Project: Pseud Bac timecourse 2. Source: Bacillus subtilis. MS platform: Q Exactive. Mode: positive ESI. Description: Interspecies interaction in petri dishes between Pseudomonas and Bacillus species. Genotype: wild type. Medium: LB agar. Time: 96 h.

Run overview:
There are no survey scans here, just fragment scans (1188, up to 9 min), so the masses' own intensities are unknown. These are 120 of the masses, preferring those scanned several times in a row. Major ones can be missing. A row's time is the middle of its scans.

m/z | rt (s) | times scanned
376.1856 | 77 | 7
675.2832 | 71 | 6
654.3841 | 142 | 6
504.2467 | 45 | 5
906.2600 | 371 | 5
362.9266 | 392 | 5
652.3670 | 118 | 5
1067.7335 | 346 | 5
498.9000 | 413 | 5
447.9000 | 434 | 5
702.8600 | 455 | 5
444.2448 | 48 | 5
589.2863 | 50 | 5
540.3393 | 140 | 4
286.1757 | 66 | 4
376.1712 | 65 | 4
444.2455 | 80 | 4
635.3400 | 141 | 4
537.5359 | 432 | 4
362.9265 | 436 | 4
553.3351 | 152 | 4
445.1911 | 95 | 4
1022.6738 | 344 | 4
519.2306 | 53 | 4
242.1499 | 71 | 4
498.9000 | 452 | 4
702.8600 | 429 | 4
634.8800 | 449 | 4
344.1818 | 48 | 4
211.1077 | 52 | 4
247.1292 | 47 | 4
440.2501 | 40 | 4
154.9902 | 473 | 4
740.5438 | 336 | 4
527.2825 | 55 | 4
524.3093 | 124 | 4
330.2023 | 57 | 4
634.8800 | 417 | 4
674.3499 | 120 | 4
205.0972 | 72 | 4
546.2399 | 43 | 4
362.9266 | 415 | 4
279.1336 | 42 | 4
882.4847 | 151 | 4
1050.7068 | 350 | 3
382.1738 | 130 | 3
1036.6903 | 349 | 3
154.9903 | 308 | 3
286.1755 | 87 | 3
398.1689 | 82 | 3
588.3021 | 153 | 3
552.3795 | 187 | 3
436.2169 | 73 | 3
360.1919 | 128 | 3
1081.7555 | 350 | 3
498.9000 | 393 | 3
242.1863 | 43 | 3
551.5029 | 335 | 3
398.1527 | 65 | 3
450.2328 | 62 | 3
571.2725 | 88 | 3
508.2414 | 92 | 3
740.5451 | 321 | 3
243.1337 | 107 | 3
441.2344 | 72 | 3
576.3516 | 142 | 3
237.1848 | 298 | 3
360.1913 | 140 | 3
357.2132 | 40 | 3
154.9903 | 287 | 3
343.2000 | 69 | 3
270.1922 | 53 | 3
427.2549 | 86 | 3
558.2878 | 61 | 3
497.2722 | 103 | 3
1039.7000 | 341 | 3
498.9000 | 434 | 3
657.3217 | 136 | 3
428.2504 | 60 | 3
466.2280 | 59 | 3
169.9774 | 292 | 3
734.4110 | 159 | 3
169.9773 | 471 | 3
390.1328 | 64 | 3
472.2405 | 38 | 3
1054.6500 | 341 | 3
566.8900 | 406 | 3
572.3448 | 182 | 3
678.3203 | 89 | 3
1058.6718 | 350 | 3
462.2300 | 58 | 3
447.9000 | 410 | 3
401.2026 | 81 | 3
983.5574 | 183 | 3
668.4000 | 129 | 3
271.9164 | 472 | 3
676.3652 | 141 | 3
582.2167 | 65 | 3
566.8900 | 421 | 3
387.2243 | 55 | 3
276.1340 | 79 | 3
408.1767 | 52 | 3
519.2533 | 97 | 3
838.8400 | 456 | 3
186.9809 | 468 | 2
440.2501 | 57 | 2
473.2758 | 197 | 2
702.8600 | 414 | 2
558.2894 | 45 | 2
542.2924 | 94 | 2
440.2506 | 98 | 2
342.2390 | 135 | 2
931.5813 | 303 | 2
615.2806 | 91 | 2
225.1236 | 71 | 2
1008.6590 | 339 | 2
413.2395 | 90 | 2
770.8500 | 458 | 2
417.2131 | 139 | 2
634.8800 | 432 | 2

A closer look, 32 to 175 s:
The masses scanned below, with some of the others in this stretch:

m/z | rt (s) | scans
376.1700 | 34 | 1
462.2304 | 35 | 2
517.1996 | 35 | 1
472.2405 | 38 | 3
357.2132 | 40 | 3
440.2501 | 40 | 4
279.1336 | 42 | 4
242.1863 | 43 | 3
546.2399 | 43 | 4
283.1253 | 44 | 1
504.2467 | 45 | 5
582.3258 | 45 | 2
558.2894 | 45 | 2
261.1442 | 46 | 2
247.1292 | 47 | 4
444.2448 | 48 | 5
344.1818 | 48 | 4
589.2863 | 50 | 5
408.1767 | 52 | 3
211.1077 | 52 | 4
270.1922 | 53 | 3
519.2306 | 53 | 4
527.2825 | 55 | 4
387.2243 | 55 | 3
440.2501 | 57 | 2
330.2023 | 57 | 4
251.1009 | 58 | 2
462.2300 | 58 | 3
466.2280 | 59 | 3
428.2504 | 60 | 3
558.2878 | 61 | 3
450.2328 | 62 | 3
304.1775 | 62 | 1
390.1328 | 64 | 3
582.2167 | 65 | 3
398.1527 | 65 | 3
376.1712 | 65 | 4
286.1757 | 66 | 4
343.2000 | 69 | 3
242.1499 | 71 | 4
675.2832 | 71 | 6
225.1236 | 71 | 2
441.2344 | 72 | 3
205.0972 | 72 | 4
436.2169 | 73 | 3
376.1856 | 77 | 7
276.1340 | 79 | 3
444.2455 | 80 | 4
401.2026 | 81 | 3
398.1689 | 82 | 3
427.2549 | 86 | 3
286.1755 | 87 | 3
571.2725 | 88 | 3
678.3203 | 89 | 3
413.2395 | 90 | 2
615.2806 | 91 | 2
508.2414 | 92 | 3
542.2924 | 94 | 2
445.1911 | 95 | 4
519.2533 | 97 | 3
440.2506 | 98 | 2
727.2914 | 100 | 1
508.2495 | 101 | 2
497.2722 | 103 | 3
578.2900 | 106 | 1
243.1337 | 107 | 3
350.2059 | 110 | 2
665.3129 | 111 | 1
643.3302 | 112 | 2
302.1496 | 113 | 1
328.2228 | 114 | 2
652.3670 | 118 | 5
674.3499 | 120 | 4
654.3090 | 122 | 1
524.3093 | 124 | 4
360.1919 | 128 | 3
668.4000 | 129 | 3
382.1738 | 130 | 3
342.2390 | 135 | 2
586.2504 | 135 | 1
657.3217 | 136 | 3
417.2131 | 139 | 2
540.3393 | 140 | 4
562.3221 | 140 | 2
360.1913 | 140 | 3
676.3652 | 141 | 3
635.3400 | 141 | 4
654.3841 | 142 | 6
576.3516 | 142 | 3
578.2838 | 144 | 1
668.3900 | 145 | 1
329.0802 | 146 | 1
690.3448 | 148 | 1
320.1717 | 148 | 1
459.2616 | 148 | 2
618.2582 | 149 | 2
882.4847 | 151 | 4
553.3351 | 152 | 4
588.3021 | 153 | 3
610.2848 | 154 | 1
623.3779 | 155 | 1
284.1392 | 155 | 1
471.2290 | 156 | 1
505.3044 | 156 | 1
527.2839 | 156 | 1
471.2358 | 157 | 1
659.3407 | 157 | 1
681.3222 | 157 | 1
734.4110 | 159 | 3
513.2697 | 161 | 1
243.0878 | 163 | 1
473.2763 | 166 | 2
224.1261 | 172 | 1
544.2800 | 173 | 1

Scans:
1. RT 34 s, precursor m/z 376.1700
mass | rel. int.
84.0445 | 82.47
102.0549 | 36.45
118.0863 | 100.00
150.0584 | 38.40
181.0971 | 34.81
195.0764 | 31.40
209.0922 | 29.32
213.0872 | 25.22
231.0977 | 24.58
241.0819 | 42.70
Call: [M+H]+ of C15H25N3O8; a weak lead is Glu-Glu-Val, CC(C)C(NC(=O)C(CCC(=O)O)NC(=O)C(N)CCC(=O)O)C(=O)O or something close to it. Confidence 0.54. Class: Polypeptides.
Peaks: m/z 241.0819 C10H13N2O5+; m/z 231.0977 C9H15N2O5+; m/z 213.0872 C9H13N2O4+; m/z 209.0922 C10H13N2O3+; m/z 195.0764 C9H11N2O3+; m/z 181.0971 C9H13N2O2+; m/z 118.0863 C5H12NO2+; m/z 102.0549 C4H8NO2+; m/z 84.0445 C4H6NO+

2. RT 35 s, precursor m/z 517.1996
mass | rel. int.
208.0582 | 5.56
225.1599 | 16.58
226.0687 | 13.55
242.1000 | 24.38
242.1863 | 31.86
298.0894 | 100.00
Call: C20H34N2NaO12+; most likely C20H34N2O12 as [M+Na]+. No structure assigned. Confidence 0.71.
Peaks: m/z 298.0894 C11H17NNaO7+; m/z 242.1000 C9H17NNaO5+; m/z 226.0687 C8H13NNaO5+; m/z 225.1599 C12H21N2O2+; m/z 208.0582 C8H11NNaO4+

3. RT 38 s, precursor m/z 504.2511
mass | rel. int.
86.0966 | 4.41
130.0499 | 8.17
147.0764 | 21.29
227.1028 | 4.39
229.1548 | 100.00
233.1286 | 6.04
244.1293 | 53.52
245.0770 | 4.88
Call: By mass alone: 147.0764 C5H11N2O3+, 130.0499 C5H8NO3+.

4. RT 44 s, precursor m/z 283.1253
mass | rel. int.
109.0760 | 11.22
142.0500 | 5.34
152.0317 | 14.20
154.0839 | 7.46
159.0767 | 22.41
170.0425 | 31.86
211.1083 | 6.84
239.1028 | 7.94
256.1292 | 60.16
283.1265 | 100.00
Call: Ion formula probably C11H20N2NaO5+. Confidence 0.59.
Peaks: m/z 283.1265 C11H20N2NaO5+ precursor; m/z 211.1083 C10H15N2O3+; m/z 170.0425 C5H9NNaO4+; m/z 159.0767 C6H11N2O3+; m/z 154.0839 C6H13NNaO2+; m/z 152.0317 C5H7NNaO3+; m/z 142.0500 C6H8NO3+; m/z 109.0760 C6H9N2+

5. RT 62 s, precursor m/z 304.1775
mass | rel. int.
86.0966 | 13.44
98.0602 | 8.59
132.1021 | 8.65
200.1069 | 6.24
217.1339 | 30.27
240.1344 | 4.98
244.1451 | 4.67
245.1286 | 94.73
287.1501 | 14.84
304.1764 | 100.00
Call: Likely N=C(N)NCCCC1NC(=O)C(Cc2ccccc2)NC1=O or a close isomer (C15H21N5O2, [M+H]+). Confidence 0.72. Class: Carboxylic acids and derivatives.
Peaks: m/z 304.1764 C15H22N5O2+ precursor; m/z 287.1501 C15H19N4O2+ (NH3 lost); m/z 245.1286 C14H17N2O2+ (CH5N3 lost); m/z 244.1451 C14H18N3O+ (CH4N2O lost); m/z 217.1339 C13H17N2O+ (C2H5N3O lost); m/z 200.1069 C13H14NO+; m/z 132.1021 C6H14NO2+; m/z 98.0602 C5H8NO+; m/z 86.0966 C5H12N+

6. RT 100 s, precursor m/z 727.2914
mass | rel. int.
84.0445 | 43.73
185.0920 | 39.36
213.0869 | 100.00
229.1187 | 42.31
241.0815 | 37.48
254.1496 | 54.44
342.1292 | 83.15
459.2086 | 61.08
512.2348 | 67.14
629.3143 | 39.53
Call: C27H48N6O15P+; most likely C27H47N6O15P as [M+H]+. No structure assigned. Confidence 0.83.
Peaks: m/z 629.3143 C27H45N6O11+ (H3PO4 lost); m/z 342.1292 C14H20N3O7+; m/z 254.1496 C12H20N3O3+; m/z 229.1187 C10H17N2O4+; m/z 84.0445 C4H6NO+
Chance of each structure for C27H47N6O15P [M+H]+: CC(NC(=O)C(N)C(C)C)C(=O)NC(C(=O)NC(CCC(=O)O)C(=O)NC(CCC(=O)O)C(=O)NC(C(=O)O)C(C)C)C(C)OP(=O)(O)O (in silico): 0.13; something else: 0.87

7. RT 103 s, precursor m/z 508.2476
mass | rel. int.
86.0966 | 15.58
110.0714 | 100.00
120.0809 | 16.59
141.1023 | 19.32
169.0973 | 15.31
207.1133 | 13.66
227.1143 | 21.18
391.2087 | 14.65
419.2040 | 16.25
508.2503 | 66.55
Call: By mass alone: 169.0973 C8H13N2O2+, 141.1023 C7H13N2O+, 120.0809 C8H10N+, 110.0714 C5H8N3+, 86.0966 C5H12N+.

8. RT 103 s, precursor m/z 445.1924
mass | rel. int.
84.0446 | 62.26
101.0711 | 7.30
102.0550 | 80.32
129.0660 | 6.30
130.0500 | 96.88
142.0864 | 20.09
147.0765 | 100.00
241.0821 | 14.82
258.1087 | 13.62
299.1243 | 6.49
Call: Likely magnesium adduct ion: MgC16H36NO9Cl+. Confidence 0.55.

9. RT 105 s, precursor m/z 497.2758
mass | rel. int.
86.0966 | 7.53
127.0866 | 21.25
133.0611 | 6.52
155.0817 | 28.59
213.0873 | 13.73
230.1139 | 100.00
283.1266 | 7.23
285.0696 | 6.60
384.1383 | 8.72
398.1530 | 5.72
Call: Tentative formulas, best first: C27H37N4O5+ 0.23. By mass alone: 155.0817 C7H11N2O2+, 127.0866 C6H11N2O+, 86.0966 C5H12N+.

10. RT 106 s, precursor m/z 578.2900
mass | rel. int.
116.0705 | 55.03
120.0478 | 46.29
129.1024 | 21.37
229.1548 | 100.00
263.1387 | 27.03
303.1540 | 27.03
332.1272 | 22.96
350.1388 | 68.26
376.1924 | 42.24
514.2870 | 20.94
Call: Tentative formulas, best first: C29H44N3O7S+ 0.12. By mass alone: 129.1024 C6H13N2O+, 116.0705 C5H10NO2+.

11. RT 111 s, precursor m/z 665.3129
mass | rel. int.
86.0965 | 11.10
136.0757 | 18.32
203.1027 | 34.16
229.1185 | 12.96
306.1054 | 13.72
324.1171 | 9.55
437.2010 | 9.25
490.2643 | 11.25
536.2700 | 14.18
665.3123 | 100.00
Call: C30H45N6O11+; most likely C30H44N6O11 as [M+H]+. No structure assigned. This scan alone may not settle the call. Confidence 0.86.
Peaks: m/z 665.3123 C30H45N6O11+ precursor; m/z 490.2643 C23H40NO10+; m/z 437.2010 C19H33O11+; m/z 306.1054 C9H16N5O7+; m/z 229.1185 C10H17N2O4+; m/z 203.1027 C8H15N2O4+; m/z 136.0757 C8H10NO+; m/z 86.0965 C5H12N+
Chance of each structure for C30H44N6O11 [M+H]+: CC(C)CC(N)C(=O)NC(CC(=O)O)C(=O)NC(C)C(=O)NC(Cc1ccc(O)cc1)C(=O)N1CCCC1C(=O)NC(CO)C(=O)O (in silico): 0.14; something else: 0.86

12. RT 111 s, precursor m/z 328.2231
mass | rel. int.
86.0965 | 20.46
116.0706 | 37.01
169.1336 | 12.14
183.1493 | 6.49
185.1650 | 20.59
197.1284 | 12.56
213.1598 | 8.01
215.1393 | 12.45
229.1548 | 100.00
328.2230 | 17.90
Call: C16H30N3O4+; most likely C16H29N3O4 as [M+H]+. No structure assigned. Confidence 1.00. Class: Carboxylic acids and derivatives.
Peaks: m/z 328.2230 C16H30N3O4+ precursor; m/z 229.1548 C11H21N2O3+ (C5H9NO lost); m/z 215.1393 C10H19N2O3+; m/z 213.1598 C11H21N2O2+; m/z 197.1284 C10H17N2O2+; m/z 185.1650 C10H21N2O+; m/z 183.1493 C10H19N2O+; m/z 169.1336 C9H17N2O+; m/z 116.0706 C5H10NO2+; m/z 86.0965 C5H12N+

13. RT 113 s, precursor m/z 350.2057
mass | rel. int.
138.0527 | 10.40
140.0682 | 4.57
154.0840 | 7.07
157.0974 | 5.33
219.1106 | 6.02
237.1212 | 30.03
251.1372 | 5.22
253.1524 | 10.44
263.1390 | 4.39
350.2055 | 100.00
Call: Appears at about the same time as scan 12, and the two masses fit one molecule, C16H29N3O4, as [M+H]+ there and [M+Na]+ here. That would make the ion C16H29N3NaO4+.
Peaks: m/z 350.2055 C16H29N3NaO4+ precursor; m/z 263.1390 C14H19N2O3+; m/z 253.1524 C11H22N2NaO3+ (C5H7NO lost); m/z 251.1372 C11H20N2NaO3+ (C5H9NO lost); m/z 237.1212 C10H18N2NaO3+; m/z 219.1106 C10H16N2NaO2+; m/z 157.0974 C7H13N2O2+; m/z 154.0840 C6H13NNaO2+; m/z 140.0682 C5H11NNaO2+; m/z 138.0527 C5H9NNaO2+

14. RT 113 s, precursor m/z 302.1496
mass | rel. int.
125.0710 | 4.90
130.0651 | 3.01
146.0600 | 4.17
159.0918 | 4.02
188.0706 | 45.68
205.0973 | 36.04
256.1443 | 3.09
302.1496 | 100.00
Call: [M+H]+ of C16H19N3O3; a weak lead is prolyltryptophan, O=C(O)C(Cc1c[nH]c2ccccc12)NC(=O)C1CCCN1 or something close to it. Confidence 0.70. Class: Carboxylic acids and derivatives.
Peaks: m/z 302.1496 C16H20N3O3+ precursor; m/z 256.1443 C15H18N3O+ (CH2O2 lost); m/z 205.0973 C11H13N2O2+ (C5H7NO lost); m/z 188.0706 C11H10NO2+; m/z 159.0918 C10H11N2+; m/z 146.0600 C9H8NO+; m/z 130.0651 C9H8N+; m/z 125.0710 C6H9N2O+

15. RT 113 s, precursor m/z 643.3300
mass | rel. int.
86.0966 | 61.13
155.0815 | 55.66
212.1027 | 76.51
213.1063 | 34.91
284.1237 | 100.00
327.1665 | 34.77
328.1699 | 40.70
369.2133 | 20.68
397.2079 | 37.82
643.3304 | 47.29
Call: C28H47N6O11+; most likely C28H46N6O11 as [M+H]+. No structure assigned. This scan alone may not settle the call. Confidence 0.91.
Peaks: m/z 643.3304 C28H47N6O11+ precursor; m/z 328.1699 C23H22NO+; m/z 327.1665 C14H23N4O5+; m/z 284.1237 C12H18N3O5+; m/z 212.1027 C9H14N3O3+; m/z 155.0815 C7H11N2O2+; m/z 86.0966 C5H12N+

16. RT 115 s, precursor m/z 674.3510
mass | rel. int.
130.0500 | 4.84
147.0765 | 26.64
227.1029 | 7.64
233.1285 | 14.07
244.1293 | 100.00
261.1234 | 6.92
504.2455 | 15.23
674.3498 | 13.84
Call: C30H49N7NaO9+; most likely C30H49N7O9 as [M+Na]+. No structure assigned. Confidence 0.87. Class: Polypeptides. This ion alone may not settle the call.
Peaks: m/z 674.3498 C30H49N7NaO9+ precursor; m/z 261.1234 C14H17N2O3+; m/z 244.1293 C10H18N3O4+; m/z 233.1285 C13H17N2O2+; m/z 227.1029 C10H15N2O4+; m/z 147.0765 C5H11N2O3+; m/z 130.0500 C5H8NO3+

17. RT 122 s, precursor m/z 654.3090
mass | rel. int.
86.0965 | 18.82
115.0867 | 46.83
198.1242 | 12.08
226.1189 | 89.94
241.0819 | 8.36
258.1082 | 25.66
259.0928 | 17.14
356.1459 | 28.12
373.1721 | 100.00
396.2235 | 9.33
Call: C28H44N7O11+; most likely C28H43N7O11 as [M+H]+. No structure assigned. Confidence 0.84. Class: Polypeptides.
Peaks: m/z 373.1721 C15H25N4O7+; m/z 259.0928 C10H15N2O6+; m/z 258.1082 C10H16N3O5+; m/z 241.0819 C10H13N2O5+; m/z 226.1189 C10H16N3O3+; m/z 198.1242 C9H16N3O2+; m/z 115.0867 C5H11N2O+; m/z 86.0965 C5H12N+

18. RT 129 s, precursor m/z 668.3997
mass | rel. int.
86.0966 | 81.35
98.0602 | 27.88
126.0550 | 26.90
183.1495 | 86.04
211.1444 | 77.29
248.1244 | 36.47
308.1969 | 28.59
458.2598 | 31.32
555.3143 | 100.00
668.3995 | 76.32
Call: [M+H]+ of C31H53N7O9; a weak lead is CCC(C)C(N)C(=O)N1CCCC1C(=O)N1CCCC1C(=O)NC(CC(C)C)C(=O)NC(C(=O)NC(CCC(N)=O)C(=O)O)C(C)O or something close to it. Confidence 0.52. Class: Polypeptides.
Peaks: m/z 668.3995 C31H54N7O9+ precursor; m/z 555.3143 C25H43N6O8+; m/z 458.2598 C20H36N5O7+; m/z 308.1969 C16H26N3O3+; m/z 248.1244 C9H18N3O5+; m/z 211.1444 C11H19N2O2+; m/z 183.1495 C10H19N2O+; m/z 126.0550 C6H8NO2+; m/z 98.0602 C5H8NO+; m/z 86.0966 C5H12N+
Chance of each structure for C31H53N7O9 [M+H]+: CCC(C)C(N)C(=O)N1CCCC1C(=O)N1CCCC1C(=O)NC(CC(C)C)C(=O)NC(C(=O)NC(CCC(N)=O)C(=O)O)C(C)O: 0.24; something else: 0.76

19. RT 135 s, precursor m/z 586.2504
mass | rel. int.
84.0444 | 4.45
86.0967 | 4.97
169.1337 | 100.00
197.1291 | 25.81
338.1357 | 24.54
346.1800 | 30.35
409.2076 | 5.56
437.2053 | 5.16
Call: Tentative formulas, best first: C28H36N5O9+ 0.11. By mass alone: 169.1337 C9H17N2O+.

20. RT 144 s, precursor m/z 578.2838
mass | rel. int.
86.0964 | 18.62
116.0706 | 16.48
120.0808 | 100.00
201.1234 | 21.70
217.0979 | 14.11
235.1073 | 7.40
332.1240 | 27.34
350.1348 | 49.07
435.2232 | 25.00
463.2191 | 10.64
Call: Ion formula probably C27H40N5O9+. This spectrum alone may not be enough to confirm it. Confidence 0.64.
Peaks: m/z 463.2191 C22H31N4O7+; m/z 435.2232 C21H31N4O6+; m/z 350.1348 C16H20N3O6+; m/z 332.1240 C16H18N3O5+; m/z 235.1073 C12H15N2O3+; m/z 217.0979 C12H13N2O2+; m/z 201.1234 C9H17N2O3+; m/z 120.0808 C8H10N+; m/z 116.0706 C5H10NO2+; m/z 86.0964 C5H12N+

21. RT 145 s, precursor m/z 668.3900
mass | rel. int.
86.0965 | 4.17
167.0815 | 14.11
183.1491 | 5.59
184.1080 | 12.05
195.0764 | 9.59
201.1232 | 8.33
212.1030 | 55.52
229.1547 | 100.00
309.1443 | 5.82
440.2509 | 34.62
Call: Tentative formulas, best first: C37H54N3O8+ 0.42. By mass alone: 167.0815 C8H11N2O2+.

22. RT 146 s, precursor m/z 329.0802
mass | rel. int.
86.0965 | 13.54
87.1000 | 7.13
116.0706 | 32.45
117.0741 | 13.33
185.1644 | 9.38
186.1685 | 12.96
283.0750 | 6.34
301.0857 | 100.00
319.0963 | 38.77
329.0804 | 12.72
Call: Neutral losses: CO to 301.0857. By mass alone: 116.0706 C5H10NO2+, 86.0965 C5H12N+.

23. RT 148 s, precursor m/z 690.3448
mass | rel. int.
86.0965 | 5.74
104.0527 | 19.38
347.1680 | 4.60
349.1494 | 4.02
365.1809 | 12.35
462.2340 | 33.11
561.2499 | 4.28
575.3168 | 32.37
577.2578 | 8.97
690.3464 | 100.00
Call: C30H49N7NaO10+; most likely C30H49N7O10 as [M+Na]+. No structure assigned. This scan alone may not settle the call. Confidence 0.87.
Peaks: m/z 690.3464 C30H49N7NaO10+ precursor; m/z 577.2578 C24H38N6NaO9+; m/z 575.3168 C26H44N6NaO7+; m/z 86.0965 C5H12N+

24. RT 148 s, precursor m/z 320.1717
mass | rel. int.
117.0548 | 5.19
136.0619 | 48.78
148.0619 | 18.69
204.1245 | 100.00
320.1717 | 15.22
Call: C15H22N5O3+; most likely C15H21N5O3 as [M+H]+. No structure assigned. Confidence 0.99.
Peaks: m/z 320.1717 C15H22N5O3+ precursor; m/z 204.1245 C10H14N5+; m/z 148.0619 C6H6N5+; m/z 136.0619 C5H6N5+; m/z 117.0548 C5H9O3+

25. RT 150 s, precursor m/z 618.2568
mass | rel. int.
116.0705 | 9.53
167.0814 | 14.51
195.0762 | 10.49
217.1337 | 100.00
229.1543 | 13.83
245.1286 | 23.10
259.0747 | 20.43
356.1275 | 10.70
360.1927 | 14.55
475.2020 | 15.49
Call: C29H40N5O8S+; most likely C29H39N5O8S as [M+H]+. No structure assigned. Confidence 0.97.
Peaks: m/z 475.2020 C23H31N4O5S+; m/z 360.1927 C19H26N3O4+; m/z 356.1275 C15H22N3O5S+; m/z 245.1286 C14H17N2O2+; m/z 229.1543 C11H21N2O3+; m/z 217.1337 C13H17N2O+; m/z 195.0762 C9H11N2O3+; m/z 167.0814 C8H11N2O2+; m/z 116.0705 C5H10NO2+
Chance of each structure for C29H39N5O8S [M+H]+: CS(=O)CCC(NC(=O)C1CCC(=O)N1)C(=O)N1CCCC1C(=O)NC(Cc1ccccc1)C(=O)N1CCCC1C(=O)O (in silico): 0.14; something else: 0.86

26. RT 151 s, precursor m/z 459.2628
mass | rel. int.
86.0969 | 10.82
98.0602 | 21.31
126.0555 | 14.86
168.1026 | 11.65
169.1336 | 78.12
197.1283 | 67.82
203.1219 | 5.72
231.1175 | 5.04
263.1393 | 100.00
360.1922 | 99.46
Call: By mass alone: 169.1336 C9H17N2O+, 168.1026 C9H14NO2+, 126.0555 C6H8NO2+, 98.0602 C5H8NO+, 86.0969 C5H12N+.

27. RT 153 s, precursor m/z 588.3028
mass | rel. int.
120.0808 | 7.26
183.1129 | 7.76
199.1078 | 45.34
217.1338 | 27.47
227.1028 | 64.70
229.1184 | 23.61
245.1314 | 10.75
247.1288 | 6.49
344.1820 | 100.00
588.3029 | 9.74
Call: C29H42N5O8+; most likely C29H41N5O8 as [M+H]+. No structure assigned. Confidence 0.98. Class: Polypeptides.
Peaks: m/z 588.3029 C29H42N5O8+ precursor; m/z 344.1820 C15H26N3O6+; m/z 247.1288 C10H19N2O5+; m/z 229.1184 C10H17N2O4+; m/z 227.1028 C10H15N2O4+; m/z 217.1338 C13H17N2O+; m/z 199.1078 C9H15N2O3+; m/z 183.1129 C9H15N2O2+; m/z 120.0808 C8H10N+
Chance of each structure for C29H41N5O8 [M+H]+: CC(C)C(NC(=O)C(CCC(=O)O)NC(=O)C1CCCN1C(=O)C(Cc1ccccc1)NC(=O)C1CCCN1)C(=O)O (in silico): 0.18; CC(C)C(NC(=O)C(CCC(=O)O)NC(=O)C1CCCN1C(=O)C1CCCN1C(=O)C(N)Cc1ccccc1)C(=O)O (in silico): 0.03; something else: 0.79

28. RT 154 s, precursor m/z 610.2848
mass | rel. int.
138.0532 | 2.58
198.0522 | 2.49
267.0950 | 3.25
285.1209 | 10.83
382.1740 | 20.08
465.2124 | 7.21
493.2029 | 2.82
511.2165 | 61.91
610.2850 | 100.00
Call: Comes out with scan 27, and the two masses fit one molecule, C29H41N5O8, as [M+H]+ there and [M+Na]+ here. That would make the ion C29H41N5NaO8+.
Peaks: m/z 610.2850 C29H41N5NaO8+ precursor; m/z 511.2165 C24H32N4NaO7+ (C5H9NO lost); m/z 382.1740 C19H25N3NaO4+; m/z 285.1209 C14H18N2NaO3+; m/z 267.0950 C10H16N2NaO5+; m/z 198.0522 C10H9NNaO2+; m/z 138.0532 C5H9NNaO2+
Chance of each structure for C29H41N5O8 [M+Na]+: CC(C)C(NC(=O)C(CCC(=O)O)NC(=O)C1CCCN1C(=O)C(Cc1ccccc1)NC(=O)C1CCCN1)C(=O)O (in silico): 0.22; something else: 0.78

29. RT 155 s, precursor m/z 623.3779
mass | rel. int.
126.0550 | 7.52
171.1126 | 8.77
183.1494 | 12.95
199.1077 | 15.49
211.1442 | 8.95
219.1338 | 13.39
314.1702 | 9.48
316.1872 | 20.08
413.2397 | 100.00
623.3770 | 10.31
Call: C30H51N6O8+; most likely C30H50N6O8 as [M+H]+. No structure assigned. Confidence 0.99. Class: Polypeptides.
Peaks: m/z 623.3770 C30H51N6O8+ precursor; m/z 413.2397 C19H33N4O6+; m/z 316.1872 C14H26N3O5+; m/z 219.1338 C9H19N2O4+; m/z 211.1442 C11H19N2O2+; m/z 199.1077 C9H15N2O3+; m/z 183.1494 C10H19N2O+; m/z 171.1126 C8H15N2O2+; m/z 126.0550 C6H8NO2+
Chance of each structure for C30H50N6O8 [M+H]+: CCC(C)C(NC(=O)C1CCCN1)C(=O)N1CCCC1C(=O)N1CCCC1C(=O)NC(C(=O)NC(C(=O)O)C(C)C)C(C)O (in silico): 0.18; something else: 0.82

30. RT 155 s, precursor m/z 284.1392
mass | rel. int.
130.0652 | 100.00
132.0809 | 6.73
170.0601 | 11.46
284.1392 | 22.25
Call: [M+H]+ of cyclo(L-Trp-L-Pro) (C16H17N3O2); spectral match. C1(Cc2c[nH]c3ccccc23)NC(=O)C2CCCN2C1=O Isomers are not excluded.
Peaks: m/z 284.1392 C16H18N3O2+ precursor; m/z 170.0601 C11H8NO+; m/z 132.0809 C9H10N+; m/z 130.0652 C9H8N+ indolylmethyl (quinolinium)

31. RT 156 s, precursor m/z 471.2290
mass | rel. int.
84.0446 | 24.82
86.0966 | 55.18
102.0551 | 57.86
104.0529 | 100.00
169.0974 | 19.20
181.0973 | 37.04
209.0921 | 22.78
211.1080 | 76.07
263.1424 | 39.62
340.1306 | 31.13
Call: By mass alone: 169.0974 C8H13N2O2+, 102.0551 C4H8NO2+, 86.0966 C5H12N+, 84.0446 C4H6NO+.

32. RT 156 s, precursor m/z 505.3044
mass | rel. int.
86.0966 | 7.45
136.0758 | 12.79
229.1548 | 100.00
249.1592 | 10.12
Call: [M+H]+ of C26H40N4O6; a weak lead is CCC(C)C(NC(=O)C1CCCN1C(=O)C(NC(=O)C(N)Cc1ccc(O)cc1)C(C)CC)C(=O)O or something close to it. Confidence 0.53.
Peaks: m/z 249.1592 C14H21N2O2+; m/z 229.1548 C11H21N2O3+; m/z 136.0758 C8H10NO+; m/z 86.0966 C5H12N+
Chance of each structure for C26H40N4O6 [M+H]+: CCC(C)C(NC(=O)C1CCCN1C(=O)C(NC(=O)C(N)Cc1ccc(O)cc1)C(C)CC)C(=O)O: 0.38; CCC(C)C(NC(=O)C1CCCN1C(=O)C(CC(C)C)NC(=O)C(N)Cc1ccc(O)cc1)C(=O)O (in silico): 0.03; CCC(C)C(NC(=O)C(N)Cc1ccc(O)cc1)C(=O)N1CCCC1C(=O)NC(CC(C)C)C(=O)O (in silico): 0.03; something else: 0.56

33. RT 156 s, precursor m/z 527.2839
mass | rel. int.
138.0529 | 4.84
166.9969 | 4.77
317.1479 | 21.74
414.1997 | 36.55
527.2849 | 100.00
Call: C26H40N4NaO6+; most likely C26H40N4O6 as [M+Na]+. No structure assigned. Confidence 0.94.
Peaks: m/z 527.2849 C26H40N4NaO6+ precursor; m/z 414.1997 C20H29N3NaO5+; m/z 317.1479 C15H22N2NaO4+; m/z 138.0529 C5H9NNaO2+

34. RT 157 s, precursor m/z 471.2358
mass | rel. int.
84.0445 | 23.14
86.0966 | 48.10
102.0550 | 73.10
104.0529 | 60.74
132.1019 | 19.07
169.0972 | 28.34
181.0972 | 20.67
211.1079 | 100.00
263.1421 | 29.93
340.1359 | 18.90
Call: By mass alone: 169.0972 C8H13N2O2+, 132.1019 C6H14NO2+, 102.0550 C4H8NO2+, 86.0966 C5H12N+, 84.0445 C4H6NO+.

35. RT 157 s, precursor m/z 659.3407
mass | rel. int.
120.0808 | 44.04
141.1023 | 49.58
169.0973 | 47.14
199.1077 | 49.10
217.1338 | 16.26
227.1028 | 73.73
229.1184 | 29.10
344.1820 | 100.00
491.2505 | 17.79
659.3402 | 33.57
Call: C32H47N6O9+; most likely C32H46N6O9 as [M+H]+. No structure assigned. Confidence 0.96. Class: Carboxylic acids and derivatives.
Peaks: m/z 659.3402 C32H47N6O9+ precursor; m/z 491.2505 C24H35N4O7+; m/z 344.1820 C15H26N3O6+; m/z 229.1184 C10H17N2O4+; m/z 227.1028 C10H15N2O4+; m/z 217.1338 C13H17N2O+; m/z 199.1077 C9H15N2O3+; m/z 169.0973 C8H13N2O2+; m/z 141.1023 C7H13N2O+; m/z 120.0808 C8H10N+
Chance of each structure for C32H46N6O9 [M+H]+: CC(N)C(=O)N1CCCC1C(=O)NC(Cc1ccccc1)C(=O)N1CCCC1C(=O)NC(CCC(=O)O)C(=O)NC(C(=O)O)C(C)C (in silico): 0.24; something else: 0.76

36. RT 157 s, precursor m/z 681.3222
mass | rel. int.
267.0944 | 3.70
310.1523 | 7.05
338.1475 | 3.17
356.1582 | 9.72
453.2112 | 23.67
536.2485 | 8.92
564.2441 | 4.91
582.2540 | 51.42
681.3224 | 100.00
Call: Elutes with scan 35, and the two masses fit one molecule, C32H46N6O9, as [M+H]+ there and [M+Na]+ here. So this ion is probably C32H46N6NaO9+.
Peaks: m/z 681.3224 C32H46N6NaO9+ precursor; m/z 582.2540 C27H37N5NaO8+ (C5H9NO lost); m/z 536.2485 C26H35N5NaO6+; m/z 356.1582 C17H23N3NaO4+; m/z 338.1475 C17H21N3NaO3+

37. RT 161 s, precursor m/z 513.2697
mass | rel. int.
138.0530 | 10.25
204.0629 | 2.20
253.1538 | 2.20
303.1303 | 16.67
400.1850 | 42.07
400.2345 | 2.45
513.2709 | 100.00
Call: C25H38N4NaO6+; most likely C25H38N4O6 as [M+Na]+. No structure assigned. Confidence 0.98. Class: Carboxylic acids and derivatives.
Peaks: m/z 513.2709 C25H38N4NaO6+ precursor; m/z 400.1850 C19H27N3NaO5+; m/z 303.1303 C11H19N4O6+; m/z 204.0629 C9H11NNaO3+; m/z 138.0530 C5H9NNaO2+
Chance of each structure for C25H38N4O6 [M+Na]+: tyrosyl-l-valyl-l-prolyl-l-leucine, CC(C)CC(NC(=O)C1CCCN1C(=O)C(NC(=O)C(N)Cc1ccc(O)cc1)C(C)C)C(=O)O: 0.20; CCC(C)C(NC(=O)C1CCCN1C(=O)C(NC(=O)C(N)Cc1ccc(O)cc1)C(C)C)C(=O)O (in silico): 0.03; something else: 0.77

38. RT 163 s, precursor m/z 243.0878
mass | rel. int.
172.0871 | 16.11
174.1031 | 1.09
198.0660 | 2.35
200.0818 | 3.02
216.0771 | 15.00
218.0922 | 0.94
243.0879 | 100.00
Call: Best structure, with high confidence: lumichrome, Cc1cc2nc3[nH]c(=O)[nH]c(=O)c3nc2cc1C (C12H10N4O2, [M+H]+). Confidence 0.95. Class: Pteridines and derivatives.
Peaks: m/z 243.0879 C12H11N4O2+ precursor; m/z 216.0771 C11H10N3O2+ (HCN lost); m/z 200.0818 C11H10N3O+ (HNCO lost); m/z 198.0660 C11H8N3O+ (CH3NO lost); m/z 172.0871 C10H10N3+ (C2HNO2 lost)
Chance of each structure for C12H10N4O2 [M+H]+: lumichrome, Cc1cc2nc3[nH]c(=O)[nH]c(=O)c3nc2cc1C: 0.95; something else: 0.05

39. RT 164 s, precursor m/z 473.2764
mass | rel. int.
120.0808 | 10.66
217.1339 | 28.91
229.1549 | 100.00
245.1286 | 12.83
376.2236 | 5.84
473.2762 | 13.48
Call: C25H37N4O5+; most likely C25H36N4O5 as [M+H]+. No structure assigned. Confidence 0.98. Class: Polypeptides.
Peaks: m/z 473.2762 C25H37N4O5+ precursor; m/z 376.2236 C20H30N3O4+ (C5H7NO lost); m/z 245.1286 C14H17N2O2+; m/z 229.1549 C11H21N2O3+; m/z 217.1339 C13H17N2O+; m/z 120.0808 C8H10N+
Chance of each structure for C25H36N4O5 [M+H]+: CCC(C)C(NC(=O)C1CCCN1C(=O)C(Cc1ccccc1)NC(=O)C1CCCN1)C(=O)O (in silico): 0.19; CC(C)CC(NC(=O)C1CCCN1C(=O)C(Cc1ccccc1)NC(=O)C1CCCN1)C(=O)O (in silico): 0.03; something else: 0.78

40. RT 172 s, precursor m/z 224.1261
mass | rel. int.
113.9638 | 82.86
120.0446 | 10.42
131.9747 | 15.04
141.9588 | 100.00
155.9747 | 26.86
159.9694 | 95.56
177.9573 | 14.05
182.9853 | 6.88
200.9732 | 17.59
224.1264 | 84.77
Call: Reads as inorganic or metal-containing ion. Confidence 0.80.

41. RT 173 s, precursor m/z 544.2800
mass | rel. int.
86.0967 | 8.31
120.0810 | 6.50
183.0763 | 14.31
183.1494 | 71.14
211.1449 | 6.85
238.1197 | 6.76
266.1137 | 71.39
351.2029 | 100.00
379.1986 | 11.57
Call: By mass alone: 120.0810 C8H10N+, 86.0967 C5H12N+.

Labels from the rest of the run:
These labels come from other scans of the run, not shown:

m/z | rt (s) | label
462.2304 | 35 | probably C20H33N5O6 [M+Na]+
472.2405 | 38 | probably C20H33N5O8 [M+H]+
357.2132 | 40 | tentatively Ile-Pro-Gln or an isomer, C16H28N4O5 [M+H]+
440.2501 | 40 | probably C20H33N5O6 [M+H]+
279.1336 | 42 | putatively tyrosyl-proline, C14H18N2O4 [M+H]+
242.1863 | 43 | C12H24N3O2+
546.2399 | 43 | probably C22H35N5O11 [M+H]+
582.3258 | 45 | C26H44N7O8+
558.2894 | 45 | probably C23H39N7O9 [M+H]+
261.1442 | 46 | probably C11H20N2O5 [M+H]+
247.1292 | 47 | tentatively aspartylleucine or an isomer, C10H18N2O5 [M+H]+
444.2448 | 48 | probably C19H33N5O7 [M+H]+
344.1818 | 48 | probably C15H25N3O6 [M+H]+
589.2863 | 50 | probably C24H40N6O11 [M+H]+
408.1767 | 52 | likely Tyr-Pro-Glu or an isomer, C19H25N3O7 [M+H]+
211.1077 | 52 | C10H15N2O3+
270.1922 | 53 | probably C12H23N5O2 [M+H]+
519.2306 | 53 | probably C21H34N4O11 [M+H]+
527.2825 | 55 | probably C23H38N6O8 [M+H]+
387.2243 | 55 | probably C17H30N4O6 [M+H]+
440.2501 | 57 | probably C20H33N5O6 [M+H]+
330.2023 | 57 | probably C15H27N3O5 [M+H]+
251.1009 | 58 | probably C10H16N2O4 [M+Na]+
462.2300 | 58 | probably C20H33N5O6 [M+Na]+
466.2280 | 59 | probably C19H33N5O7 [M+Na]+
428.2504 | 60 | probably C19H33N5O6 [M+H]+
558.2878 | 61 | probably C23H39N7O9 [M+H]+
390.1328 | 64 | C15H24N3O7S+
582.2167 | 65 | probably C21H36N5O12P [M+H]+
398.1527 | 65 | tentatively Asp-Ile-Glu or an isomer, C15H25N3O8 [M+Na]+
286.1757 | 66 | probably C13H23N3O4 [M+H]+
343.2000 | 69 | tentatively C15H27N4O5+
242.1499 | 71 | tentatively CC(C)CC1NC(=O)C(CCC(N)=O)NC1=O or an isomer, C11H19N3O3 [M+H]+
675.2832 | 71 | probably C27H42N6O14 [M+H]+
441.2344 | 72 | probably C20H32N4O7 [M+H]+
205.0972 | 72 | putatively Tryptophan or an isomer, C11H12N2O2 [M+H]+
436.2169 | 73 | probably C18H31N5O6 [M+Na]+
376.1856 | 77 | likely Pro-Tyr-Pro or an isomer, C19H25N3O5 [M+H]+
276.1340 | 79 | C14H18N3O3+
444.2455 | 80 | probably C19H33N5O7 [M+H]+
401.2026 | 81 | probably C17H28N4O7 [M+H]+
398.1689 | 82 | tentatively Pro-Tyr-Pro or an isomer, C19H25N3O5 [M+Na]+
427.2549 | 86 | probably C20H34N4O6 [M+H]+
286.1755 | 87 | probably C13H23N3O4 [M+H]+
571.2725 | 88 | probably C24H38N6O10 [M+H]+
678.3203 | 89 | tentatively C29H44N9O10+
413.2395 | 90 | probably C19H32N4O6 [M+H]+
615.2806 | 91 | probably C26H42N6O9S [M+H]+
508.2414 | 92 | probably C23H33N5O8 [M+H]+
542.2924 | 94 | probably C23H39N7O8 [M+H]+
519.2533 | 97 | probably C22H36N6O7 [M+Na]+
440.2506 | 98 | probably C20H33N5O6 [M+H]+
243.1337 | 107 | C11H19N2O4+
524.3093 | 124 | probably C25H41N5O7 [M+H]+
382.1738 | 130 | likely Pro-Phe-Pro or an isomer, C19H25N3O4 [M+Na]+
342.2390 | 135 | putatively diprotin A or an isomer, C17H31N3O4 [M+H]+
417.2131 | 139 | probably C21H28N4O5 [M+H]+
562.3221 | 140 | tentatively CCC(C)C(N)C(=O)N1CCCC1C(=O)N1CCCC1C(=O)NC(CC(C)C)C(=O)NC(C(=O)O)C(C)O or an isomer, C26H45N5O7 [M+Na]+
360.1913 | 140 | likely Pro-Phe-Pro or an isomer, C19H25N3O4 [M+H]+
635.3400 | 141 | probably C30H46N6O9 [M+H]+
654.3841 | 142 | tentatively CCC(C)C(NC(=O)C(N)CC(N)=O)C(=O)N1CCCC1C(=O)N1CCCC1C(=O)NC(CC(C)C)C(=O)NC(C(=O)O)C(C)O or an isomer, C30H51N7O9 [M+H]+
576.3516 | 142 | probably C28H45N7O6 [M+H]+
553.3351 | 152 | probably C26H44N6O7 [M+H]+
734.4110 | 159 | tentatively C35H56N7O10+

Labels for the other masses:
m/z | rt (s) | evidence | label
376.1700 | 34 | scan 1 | tentatively Glu-Glu-Val or an isomer, C15H25N3O8 [M+H]+
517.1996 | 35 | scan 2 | probably C20H34N2O12 [M+Na]+
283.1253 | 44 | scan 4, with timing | probably [M+Na]+ of the molecule that gives 261.1442 (C11H20N2O5)
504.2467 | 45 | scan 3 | unlabelled
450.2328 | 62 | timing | probably [M+Na]+ of the molecule that gives 428.2504 (C19H33N5O6)
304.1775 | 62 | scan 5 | likely N=C(N)NCCCC1NC(=O)C(Cc2ccccc2)NC1=O or an isomer, C15H21N5O2 [M+H]+
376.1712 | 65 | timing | probably [M+H]+ of the molecule that gives 398.1527 (tentatively Asp-Ile-Glu or an isomer)
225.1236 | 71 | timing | probably [M+H-NH3]+ of the molecule that gives 242.1499 (tentatively CC(C)CC1NC(=O)C(CCC(N)=O)NC1=O or an isomer)
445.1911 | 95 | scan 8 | probably a magnesium adduct ion
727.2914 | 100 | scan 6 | probably C27H47N6O15P [M+H]+
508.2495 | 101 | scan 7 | unlabelled
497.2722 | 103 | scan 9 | unlabelled
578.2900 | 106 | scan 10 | unlabelled
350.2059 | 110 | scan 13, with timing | probably [M+Na]+ of the molecule that gives 328.2228 (C16H29N3O4)
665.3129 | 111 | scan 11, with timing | probably C30H44N6O11 [M+H]+, though it may just be [M+Na]+ of the molecule that gives 643.3302 (C28H46N6O11)
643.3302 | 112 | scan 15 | probably C28H46N6O11 [M+H]+
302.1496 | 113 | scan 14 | tentatively prolyltryptophan or an isomer, C16H19N3O3 [M+H]+
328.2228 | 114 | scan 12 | probably C16H29N3O4 [M+H]+
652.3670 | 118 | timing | probably [M+H]+ of the molecule that gives 674.3499 (C30H49N7O9)
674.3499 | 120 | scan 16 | probably C30H49N7O9 [M+Na]+
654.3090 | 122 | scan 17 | probably C28H43N7O11 [M+H]+
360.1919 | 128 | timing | probably [M+H]+ of the molecule that gives 382.1738 (likely Pro-Phe-Pro or an isomer)
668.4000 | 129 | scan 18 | tentatively CCC(C)C(N)C(=O)N1CCCC1C(=O)N1CCCC1C(=O)NC(CC(C)C)C(=O)NC(C(=O)NC(CCC(N)=O)C(=O)O)C(C)O or an isomer, C31H53N7O9 [M+H]+
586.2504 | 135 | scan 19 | unlabelled
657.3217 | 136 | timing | probably [M+Na]+ of the molecule that gives 635.3400 (C30H46N6O9)
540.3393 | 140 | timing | probably [M+H]+ of the molecule that gives 562.3221 (C26H45N5O7)
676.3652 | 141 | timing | probably [M+Na]+ of the molecule that gives 654.3841 (C30H51N7O9)
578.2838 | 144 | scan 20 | tentatively C27H40N5O9+
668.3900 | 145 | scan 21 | unlabelled
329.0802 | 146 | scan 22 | unlabelled
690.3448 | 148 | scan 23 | probably C30H49N7O10 [M+Na]+
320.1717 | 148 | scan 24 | probably C15H21N5O3 [M+H]+
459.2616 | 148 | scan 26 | unlabelled
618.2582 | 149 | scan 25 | probably C29H39N5O8S [M+H]+
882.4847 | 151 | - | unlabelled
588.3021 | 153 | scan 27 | probably C29H41N5O8 [M+H]+
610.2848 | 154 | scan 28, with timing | probably [M+Na]+ of the molecule that gives 588.3021 (C29H41N5O8)
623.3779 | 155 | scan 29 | probably C30H50N6O8 [M+H]+
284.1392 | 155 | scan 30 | putatively cyclo(L-Trp-L-Pro), C16H17N3O2 [M+H]+
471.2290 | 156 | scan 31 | unlabelled
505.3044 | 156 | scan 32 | tentatively CCC(C)C(NC(=O)C1CCCN1C(=O)C(NC(=O)C(N)Cc1ccc(O)cc1)C(C)CC)C(=O)O or an isomer, C26H40N4O6 [M+H]+
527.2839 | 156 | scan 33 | probably C26H40N4O6 [M+Na]+
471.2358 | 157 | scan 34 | unlabelled
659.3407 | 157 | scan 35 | probably C32H46N6O9 [M+H]+
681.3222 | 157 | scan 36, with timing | probably [M+Na]+ of the molecule that gives 659.3407 (C32H46N6O9)
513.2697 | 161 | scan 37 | probably C25H38N4O6 [M+Na]+
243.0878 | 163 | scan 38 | lumichrome, C12H10N4O2 [M+H]+
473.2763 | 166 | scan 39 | probably C25H36N4O5 [M+H]+
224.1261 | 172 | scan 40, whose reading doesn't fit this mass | unlabelled
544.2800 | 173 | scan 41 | unlabelled

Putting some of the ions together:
- At 46 s, 2 masses probably come from one molecule, C11H20N2O5: 261.1442 [M+H]+ and 283.1253 [M+Na]+.
- At 60 s, 2 masses probably come from one molecule, C19H33N5O6: 428.2504 [M+H]+ and 450.2328 [M+Na]+.
- At 65 s, 2 masses probably come from one molecule, tentatively Asp-Ile-Glu or an isomer (C15H25N3O8): 398.1527 [M+Na]+ and 376.1712 [M+H]+.
- At 71 s, 2 masses probably come from one molecule, tentatively CC(C)CC1NC(=O)C(CCC(N)=O)NC1=O or an isomer (C11H19N3O3): 242.1499 [M+H]+ and 225.1236 [M+H-NH3]+.
- At 114 s, 2 masses probably come from one molecule, C16H29N3O4: 328.2228 [M+H]+ and 350.2059 [M+Na]+.
- At 120 s, 2 masses probably come from one molecule, C30H49N7O9: 674.3499 [M+Na]+ and 652.3670 [M+H]+.
- At 130 s, 2 masses probably come from one molecule, likely Pro-Phe-Pro or an isomer (C19H25N3O4): 382.1738 [M+Na]+ and 360.1919 [M+H]+.
- At 140 s, 2 masses probably come from one molecule, tentatively CCC(C)C(N)C(=O)N1CCCC1C(=O)N1CCCC1C(=O)NC(CC(C)C)C(=O)NC(C(=O)O)C(C)O or an isomer (C26H45N5O7): 562.3221 [M+Na]+ and 540.3393 [M+H]+.
- At 141 s, 2 masses probably come from one molecule, C30H46N6O9: 635.3400 [M+H]+ and 657.3217 [M+Na]+.
- At 142 s, 2 masses probably come from one molecule, tentatively CCC(C)C(NC(=O)C(N)CC(N)=O)C(=O)N1CCCC1C(=O)N1CCCC1C(=O)NC(CC(C)C)C(=O)NC(C(=O)O)C(C)O or an isomer (C30H51N7O9): 654.3841 [M+H]+ and 676.3652 [M+Na]+.
- At 153 s, 2 masses probably come from one molecule, C29H41N5O8: 588.3021 [M+H]+ and 610.2848 [M+Na]+.
- At 157 s, 2 masses probably come from one molecule, C32H46N6O9: 659.3407 [M+H]+ and 681.3222 [M+Na]+.